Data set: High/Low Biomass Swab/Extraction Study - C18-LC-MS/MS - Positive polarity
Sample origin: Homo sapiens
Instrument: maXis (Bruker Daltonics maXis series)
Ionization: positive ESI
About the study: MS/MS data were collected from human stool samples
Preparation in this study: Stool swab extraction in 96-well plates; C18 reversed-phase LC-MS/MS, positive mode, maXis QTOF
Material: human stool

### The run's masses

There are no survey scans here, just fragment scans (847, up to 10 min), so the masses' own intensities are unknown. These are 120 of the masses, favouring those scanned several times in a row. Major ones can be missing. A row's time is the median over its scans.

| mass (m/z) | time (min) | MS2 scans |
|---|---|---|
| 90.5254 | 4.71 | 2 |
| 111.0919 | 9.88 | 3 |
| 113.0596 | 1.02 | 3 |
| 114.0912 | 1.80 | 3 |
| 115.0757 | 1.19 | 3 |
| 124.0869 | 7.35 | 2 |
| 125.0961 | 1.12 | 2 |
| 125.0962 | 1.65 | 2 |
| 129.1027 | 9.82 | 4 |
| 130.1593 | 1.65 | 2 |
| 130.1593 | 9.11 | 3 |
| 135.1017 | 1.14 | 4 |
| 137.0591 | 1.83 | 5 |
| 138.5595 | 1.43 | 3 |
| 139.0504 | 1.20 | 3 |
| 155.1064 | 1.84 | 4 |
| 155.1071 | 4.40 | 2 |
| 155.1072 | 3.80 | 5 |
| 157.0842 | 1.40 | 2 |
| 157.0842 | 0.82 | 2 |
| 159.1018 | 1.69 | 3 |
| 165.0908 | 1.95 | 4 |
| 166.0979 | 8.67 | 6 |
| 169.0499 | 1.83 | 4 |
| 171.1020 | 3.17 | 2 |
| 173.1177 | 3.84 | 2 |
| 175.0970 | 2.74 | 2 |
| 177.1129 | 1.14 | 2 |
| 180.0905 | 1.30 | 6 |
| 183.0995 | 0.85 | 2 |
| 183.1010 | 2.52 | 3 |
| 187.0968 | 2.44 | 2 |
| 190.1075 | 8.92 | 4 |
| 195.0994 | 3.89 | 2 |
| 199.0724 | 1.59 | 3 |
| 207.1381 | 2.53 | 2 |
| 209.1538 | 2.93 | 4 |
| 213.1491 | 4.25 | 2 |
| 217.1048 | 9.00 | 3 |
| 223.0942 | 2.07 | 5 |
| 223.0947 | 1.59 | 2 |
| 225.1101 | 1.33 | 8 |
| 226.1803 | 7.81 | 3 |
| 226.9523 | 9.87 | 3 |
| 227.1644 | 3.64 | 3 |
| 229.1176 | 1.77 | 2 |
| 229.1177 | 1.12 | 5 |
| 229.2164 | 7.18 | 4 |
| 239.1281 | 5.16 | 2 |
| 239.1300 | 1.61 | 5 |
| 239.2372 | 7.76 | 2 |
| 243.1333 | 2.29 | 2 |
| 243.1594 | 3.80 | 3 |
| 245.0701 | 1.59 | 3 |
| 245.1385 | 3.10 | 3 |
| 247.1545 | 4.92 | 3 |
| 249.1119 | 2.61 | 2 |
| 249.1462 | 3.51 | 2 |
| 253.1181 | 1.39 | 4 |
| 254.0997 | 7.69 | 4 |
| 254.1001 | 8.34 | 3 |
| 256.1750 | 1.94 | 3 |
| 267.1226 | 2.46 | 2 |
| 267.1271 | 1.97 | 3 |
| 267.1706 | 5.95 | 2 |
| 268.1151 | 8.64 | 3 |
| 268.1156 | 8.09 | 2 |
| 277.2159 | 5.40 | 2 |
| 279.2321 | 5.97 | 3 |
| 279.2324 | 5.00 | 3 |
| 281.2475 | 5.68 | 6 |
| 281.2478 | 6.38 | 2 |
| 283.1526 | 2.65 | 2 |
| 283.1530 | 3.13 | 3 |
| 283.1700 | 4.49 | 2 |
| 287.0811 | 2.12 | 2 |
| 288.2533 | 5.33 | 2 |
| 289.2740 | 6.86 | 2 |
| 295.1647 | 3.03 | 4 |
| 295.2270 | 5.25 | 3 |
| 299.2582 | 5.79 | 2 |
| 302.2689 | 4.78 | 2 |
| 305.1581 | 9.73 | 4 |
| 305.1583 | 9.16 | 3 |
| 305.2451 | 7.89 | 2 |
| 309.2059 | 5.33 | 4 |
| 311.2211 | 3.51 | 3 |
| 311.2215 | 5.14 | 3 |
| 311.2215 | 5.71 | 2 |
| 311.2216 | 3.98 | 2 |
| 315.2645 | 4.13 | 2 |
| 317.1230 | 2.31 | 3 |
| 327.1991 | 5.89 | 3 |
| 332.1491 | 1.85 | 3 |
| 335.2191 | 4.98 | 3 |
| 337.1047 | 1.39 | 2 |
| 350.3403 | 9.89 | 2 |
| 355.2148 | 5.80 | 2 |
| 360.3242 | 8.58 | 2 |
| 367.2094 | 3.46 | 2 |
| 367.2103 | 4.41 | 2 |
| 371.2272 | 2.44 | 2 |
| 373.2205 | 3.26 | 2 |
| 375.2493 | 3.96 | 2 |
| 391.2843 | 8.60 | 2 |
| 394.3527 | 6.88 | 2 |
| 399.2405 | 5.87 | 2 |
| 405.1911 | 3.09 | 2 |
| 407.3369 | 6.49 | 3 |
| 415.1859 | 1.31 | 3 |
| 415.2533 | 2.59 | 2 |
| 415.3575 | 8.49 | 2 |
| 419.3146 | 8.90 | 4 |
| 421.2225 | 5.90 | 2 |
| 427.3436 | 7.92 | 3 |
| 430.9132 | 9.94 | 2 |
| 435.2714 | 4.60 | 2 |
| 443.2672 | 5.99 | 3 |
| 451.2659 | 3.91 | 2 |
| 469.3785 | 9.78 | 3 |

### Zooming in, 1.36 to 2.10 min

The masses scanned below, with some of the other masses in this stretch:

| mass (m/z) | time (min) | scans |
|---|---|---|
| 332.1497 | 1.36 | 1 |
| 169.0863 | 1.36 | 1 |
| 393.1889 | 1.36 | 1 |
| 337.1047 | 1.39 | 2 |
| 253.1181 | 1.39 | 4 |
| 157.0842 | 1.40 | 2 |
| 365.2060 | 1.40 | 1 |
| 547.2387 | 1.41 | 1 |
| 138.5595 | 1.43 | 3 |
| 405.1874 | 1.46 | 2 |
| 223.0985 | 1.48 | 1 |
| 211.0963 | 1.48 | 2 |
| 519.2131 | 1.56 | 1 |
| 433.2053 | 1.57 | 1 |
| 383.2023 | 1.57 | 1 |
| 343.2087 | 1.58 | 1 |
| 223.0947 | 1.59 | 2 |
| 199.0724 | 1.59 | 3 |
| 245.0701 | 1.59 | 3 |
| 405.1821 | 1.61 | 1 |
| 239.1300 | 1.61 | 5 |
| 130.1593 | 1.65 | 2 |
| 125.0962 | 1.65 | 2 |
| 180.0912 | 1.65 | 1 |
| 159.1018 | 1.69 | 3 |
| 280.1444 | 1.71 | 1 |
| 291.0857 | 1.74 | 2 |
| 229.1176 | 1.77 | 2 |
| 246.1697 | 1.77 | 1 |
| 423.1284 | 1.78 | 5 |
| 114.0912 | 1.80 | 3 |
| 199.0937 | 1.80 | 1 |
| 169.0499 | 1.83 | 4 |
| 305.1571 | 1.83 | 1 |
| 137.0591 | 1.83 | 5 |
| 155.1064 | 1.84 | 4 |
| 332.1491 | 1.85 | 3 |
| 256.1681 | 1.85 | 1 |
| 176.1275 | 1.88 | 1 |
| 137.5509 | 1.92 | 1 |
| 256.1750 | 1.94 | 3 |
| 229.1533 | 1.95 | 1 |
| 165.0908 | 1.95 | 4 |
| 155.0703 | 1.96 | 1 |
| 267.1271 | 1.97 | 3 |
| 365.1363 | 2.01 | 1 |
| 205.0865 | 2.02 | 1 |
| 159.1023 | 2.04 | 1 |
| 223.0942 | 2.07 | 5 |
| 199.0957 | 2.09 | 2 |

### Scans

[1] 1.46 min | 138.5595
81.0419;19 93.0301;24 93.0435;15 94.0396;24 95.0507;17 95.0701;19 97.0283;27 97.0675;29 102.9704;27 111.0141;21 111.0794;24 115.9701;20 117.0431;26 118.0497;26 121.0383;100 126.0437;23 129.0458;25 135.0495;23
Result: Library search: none. No confident formula.

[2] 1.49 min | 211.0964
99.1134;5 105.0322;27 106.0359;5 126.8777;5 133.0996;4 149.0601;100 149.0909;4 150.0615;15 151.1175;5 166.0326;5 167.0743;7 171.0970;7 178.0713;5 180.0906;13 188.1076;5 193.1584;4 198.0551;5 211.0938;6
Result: Ion C11H15O4+, likely [M+H]+ of C11H14O4; structure open.
Annotated peaks:
  149.0601: C9H9O2+ (loss of C2H6O2)
  105.0322: C7H5O+
Possible structures for C11H14O4 [M+H]+ (probability):
  2-(2-Hydroxyethoxy)ethyl benzoate, O=C(OCCOCCO)c1ccccc1: 20%
  other: 80%

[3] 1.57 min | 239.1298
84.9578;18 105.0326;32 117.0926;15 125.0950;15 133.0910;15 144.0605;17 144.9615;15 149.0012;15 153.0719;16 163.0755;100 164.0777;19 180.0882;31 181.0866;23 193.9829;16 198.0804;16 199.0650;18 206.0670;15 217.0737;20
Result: Ion formula probably C13H19O4+. This scan alone may not settle the call. Some main peaks are unassigned, so the spectrum may be mixed.

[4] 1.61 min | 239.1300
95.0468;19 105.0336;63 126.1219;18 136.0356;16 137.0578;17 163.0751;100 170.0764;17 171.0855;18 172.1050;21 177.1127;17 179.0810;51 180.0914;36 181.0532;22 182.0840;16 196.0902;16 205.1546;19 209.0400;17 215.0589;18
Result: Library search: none. No confident formula.

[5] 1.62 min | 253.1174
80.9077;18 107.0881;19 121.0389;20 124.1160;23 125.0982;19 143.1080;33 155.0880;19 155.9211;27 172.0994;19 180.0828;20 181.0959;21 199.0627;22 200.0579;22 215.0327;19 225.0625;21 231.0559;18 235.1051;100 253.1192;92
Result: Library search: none. No confident formula. Losses from the precursor: H2O to 235.1051. Fragments with one fitting formula: 143.1080 C8H15O2+.

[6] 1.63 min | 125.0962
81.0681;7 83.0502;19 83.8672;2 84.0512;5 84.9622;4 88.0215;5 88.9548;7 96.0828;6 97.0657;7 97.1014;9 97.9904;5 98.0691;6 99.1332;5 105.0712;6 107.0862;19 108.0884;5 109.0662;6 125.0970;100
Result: Ion formula C8H13O+; adduct and structure open.
Annotated peaks:
  125.0970: C8H13O+ (precursor)
  109.0662: C7H9O+ (loss of CH4)
  107.0862: C8H11+ (loss of H2O)
  97.1014: C7H13+ (loss of CO)
  97.0657: C6H9O+ (loss of C2H4)
  83.0502: C5H7O+ (loss of C3H6)
Possible structures for C8H12O [M+H]+ (probability):
  2,3-Dimethyl-2-cyclohexen-1-one, CC1=C(C)C(=O)CCC1: 17%
  2,4-Octadienal, CCCC=CC=CC=O: 3%
  other: 80%

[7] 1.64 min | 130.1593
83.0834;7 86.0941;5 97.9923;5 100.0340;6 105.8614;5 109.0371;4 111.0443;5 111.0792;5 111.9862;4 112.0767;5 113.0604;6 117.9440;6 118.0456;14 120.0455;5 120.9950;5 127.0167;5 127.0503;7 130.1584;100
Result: Ion formula probably C8H20N+.

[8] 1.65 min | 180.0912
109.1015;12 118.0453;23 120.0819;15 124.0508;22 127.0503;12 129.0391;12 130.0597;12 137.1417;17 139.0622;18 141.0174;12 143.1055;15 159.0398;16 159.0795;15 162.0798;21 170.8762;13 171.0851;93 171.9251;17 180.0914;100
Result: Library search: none. No confident formula. Losses from the precursor: H2O to 162.0798. Fragments with one fitting formula: 120.0819 C8H10N+.

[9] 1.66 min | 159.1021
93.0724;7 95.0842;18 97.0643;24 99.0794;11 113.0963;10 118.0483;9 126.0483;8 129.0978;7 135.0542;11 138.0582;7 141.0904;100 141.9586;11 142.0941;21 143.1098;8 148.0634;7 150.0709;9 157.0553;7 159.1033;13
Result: Ion C8H15O3+, likely [M+H]+ of C8H14O3; structure open.
Annotated peaks:
  159.1033: C8H15O3+ (precursor)
  141.0904: C8H13O2+ (loss of H2O)
  113.0963: C7H13O+ (loss of CH2O2)
  99.0794: C6H11O+ (loss of C2H4O2)
  97.0643: C6H9O+ (loss of C2H6O2)
  95.0842: C7H11+ (loss of CH2O2 + H2O)

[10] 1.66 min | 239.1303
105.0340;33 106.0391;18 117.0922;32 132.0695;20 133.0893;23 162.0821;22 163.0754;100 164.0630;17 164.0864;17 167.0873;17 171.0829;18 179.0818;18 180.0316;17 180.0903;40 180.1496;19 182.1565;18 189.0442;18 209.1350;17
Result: Ion formula probably C13H19O4+. This scan alone may not settle the call. Some main peaks are unassigned, so the spectrum may be mixed.

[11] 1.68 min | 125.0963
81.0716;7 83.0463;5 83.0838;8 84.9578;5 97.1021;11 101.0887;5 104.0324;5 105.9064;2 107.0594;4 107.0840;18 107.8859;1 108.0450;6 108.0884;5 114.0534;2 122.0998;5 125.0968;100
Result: Ion C8H13O+, likely [M+H]+ of C8H12O; structure open.

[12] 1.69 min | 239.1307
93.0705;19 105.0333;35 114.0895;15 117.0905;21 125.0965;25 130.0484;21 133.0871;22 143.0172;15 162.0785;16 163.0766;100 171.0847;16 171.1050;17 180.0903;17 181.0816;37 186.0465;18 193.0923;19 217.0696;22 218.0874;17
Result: Ion formula probably C13H19O4+. This scan alone may not settle the call. Some main peaks are unassigned, so the spectrum may be mixed.

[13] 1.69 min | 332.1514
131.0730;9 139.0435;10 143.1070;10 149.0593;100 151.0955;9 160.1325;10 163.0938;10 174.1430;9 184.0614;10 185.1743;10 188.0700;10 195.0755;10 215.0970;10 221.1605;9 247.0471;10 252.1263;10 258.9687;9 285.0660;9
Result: Ion formula probably C18H22NO5+. This scan alone may not settle the call.
Annotated peaks:
  188.0700: C11H10NO2+
  184.0614: C8H10NO4+
  151.0955: C6H15O4+
  149.0593: C9H9O2+
  143.1070: C8H15O2+
Possible structures for C18H18O5 [M+NH4]+ (probability):
  Diethylene glycol dibenzoate, O=C(OCCOCCOC(=O)c1ccccc1)c1ccccc1: 11%
  other: 89%

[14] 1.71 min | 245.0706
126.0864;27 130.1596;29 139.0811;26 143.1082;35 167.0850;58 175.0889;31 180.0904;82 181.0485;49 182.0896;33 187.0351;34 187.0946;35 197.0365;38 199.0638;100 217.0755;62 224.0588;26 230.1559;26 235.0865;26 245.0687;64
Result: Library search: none. No confident formula. Losses from the precursor: CO to 217.0755, CH2O2 to 199.0638.

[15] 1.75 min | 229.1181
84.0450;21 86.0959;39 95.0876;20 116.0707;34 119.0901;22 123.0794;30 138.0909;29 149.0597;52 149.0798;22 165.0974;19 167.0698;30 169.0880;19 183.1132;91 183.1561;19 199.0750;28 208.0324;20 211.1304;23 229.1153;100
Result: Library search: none. No confident formula. Losses from the precursor: CH2O2 to 183.1132. Fragments with one fitting formula: 116.0707 C5H10NO2+, 86.0959 C5H12N+, 84.0450 C4H6NO+.

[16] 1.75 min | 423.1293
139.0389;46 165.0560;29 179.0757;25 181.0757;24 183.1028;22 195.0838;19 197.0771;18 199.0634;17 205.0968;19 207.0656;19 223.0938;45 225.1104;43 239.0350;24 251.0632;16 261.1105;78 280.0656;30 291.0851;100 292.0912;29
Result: Ion formula C20H23O10+; adduct and structure open. This scan alone may not settle the call.

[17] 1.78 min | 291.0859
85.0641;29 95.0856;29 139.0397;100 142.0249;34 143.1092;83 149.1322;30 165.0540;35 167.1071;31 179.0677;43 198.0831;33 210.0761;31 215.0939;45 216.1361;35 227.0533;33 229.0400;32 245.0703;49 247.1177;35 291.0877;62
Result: Ion formula probably C15H15O6+. This scan alone may not settle the call. Some main peaks are unassigned, so the spectrum may be mixed.

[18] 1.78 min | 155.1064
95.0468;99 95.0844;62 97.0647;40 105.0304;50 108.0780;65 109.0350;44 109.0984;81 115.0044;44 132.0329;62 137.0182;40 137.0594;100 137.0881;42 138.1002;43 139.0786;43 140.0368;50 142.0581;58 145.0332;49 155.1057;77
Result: Ion formula probably C9H15O2+. Some main peaks are unassigned, so the spectrum may be mixed.

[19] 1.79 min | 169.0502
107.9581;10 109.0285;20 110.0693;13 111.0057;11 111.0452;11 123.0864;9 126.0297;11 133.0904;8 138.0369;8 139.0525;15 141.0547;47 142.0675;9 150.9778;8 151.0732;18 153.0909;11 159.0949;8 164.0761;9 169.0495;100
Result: Ion formula C8H9O4+; adduct and structure open.

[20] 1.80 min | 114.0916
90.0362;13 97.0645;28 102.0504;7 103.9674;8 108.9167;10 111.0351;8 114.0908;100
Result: Ion formula C6H12NO+; adduct and structure open.

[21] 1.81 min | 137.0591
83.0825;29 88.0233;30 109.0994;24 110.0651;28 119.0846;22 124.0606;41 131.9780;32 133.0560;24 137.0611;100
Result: Ion formula probably C8H9O2+. This scan alone may not settle the call.

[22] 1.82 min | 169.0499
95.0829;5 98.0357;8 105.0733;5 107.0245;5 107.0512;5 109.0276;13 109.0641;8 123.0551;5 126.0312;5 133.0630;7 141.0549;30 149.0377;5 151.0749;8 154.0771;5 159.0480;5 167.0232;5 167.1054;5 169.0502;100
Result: Ion formula C8H9O4+; adduct and structure open.

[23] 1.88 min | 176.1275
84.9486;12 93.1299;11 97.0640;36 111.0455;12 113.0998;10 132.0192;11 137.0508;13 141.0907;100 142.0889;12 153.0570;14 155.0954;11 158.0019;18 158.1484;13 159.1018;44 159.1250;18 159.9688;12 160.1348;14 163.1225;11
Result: Ion formula C8H18NO3+; adduct and structure open.
Annotated peaks:
  159.1018: C8H15O3+ (loss of NH3)
  141.0907: C8H13O2+ (loss of H2O + NH3)
  97.0640: C6H9O+

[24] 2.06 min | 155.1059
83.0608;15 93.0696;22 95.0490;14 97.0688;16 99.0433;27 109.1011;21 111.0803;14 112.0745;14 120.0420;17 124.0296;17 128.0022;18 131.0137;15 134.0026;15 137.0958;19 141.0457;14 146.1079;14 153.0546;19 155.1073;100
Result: Ion formula probably C9H15O2+.

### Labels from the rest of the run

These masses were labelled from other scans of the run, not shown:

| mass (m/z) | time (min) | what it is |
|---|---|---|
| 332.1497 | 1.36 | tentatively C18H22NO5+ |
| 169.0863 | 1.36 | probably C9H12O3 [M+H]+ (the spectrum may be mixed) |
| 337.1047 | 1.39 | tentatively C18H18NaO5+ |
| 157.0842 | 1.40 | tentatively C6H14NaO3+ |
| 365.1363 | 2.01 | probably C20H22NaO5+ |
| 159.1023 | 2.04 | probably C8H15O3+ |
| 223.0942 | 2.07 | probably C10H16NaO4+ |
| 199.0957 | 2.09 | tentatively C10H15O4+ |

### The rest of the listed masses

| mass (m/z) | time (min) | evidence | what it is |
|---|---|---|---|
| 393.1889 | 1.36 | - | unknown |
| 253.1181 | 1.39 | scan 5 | unknown |
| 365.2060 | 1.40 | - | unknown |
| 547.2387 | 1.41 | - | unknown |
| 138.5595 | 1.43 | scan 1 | unknown |
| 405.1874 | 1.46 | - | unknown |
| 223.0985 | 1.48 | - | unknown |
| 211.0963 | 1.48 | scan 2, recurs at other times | probably C11H14O4 [M+H]+ (perhaps background, or a peak's tail) |
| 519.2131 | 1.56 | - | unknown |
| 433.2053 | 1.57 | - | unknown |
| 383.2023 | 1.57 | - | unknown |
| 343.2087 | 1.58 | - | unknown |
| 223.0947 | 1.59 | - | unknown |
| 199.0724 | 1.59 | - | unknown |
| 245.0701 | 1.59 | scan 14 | unknown |
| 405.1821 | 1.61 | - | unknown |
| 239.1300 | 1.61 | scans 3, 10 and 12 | tentatively C13H19O4+ (the spectrum may be mixed) |
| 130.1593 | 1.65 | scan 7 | tentatively C8H20N+ |
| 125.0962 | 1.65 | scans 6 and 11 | probably C8H12O [M+H]+ |
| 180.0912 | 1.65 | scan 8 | unknown |
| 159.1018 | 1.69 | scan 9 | probably C8H14O3 [M+H]+ |
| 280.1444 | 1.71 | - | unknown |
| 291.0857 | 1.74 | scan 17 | tentatively C15H15O6+ (the spectrum may be mixed) |
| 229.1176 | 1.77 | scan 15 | unknown |
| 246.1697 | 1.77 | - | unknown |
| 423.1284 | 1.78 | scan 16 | probably C20H23O10+ |
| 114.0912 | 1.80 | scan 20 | probably C6H12NO+ |
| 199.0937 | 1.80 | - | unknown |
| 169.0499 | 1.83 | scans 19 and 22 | probably C8H9O4+ |
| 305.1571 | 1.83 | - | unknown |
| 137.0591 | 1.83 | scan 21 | tentatively C8H9O2+ |
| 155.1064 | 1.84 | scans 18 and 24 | tentatively C9H15O2+ (the spectrum may be mixed) |
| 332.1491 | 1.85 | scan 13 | tentatively C18H22NO5+ |
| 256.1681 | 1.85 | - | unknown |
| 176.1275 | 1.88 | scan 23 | C8H18NO3+ |
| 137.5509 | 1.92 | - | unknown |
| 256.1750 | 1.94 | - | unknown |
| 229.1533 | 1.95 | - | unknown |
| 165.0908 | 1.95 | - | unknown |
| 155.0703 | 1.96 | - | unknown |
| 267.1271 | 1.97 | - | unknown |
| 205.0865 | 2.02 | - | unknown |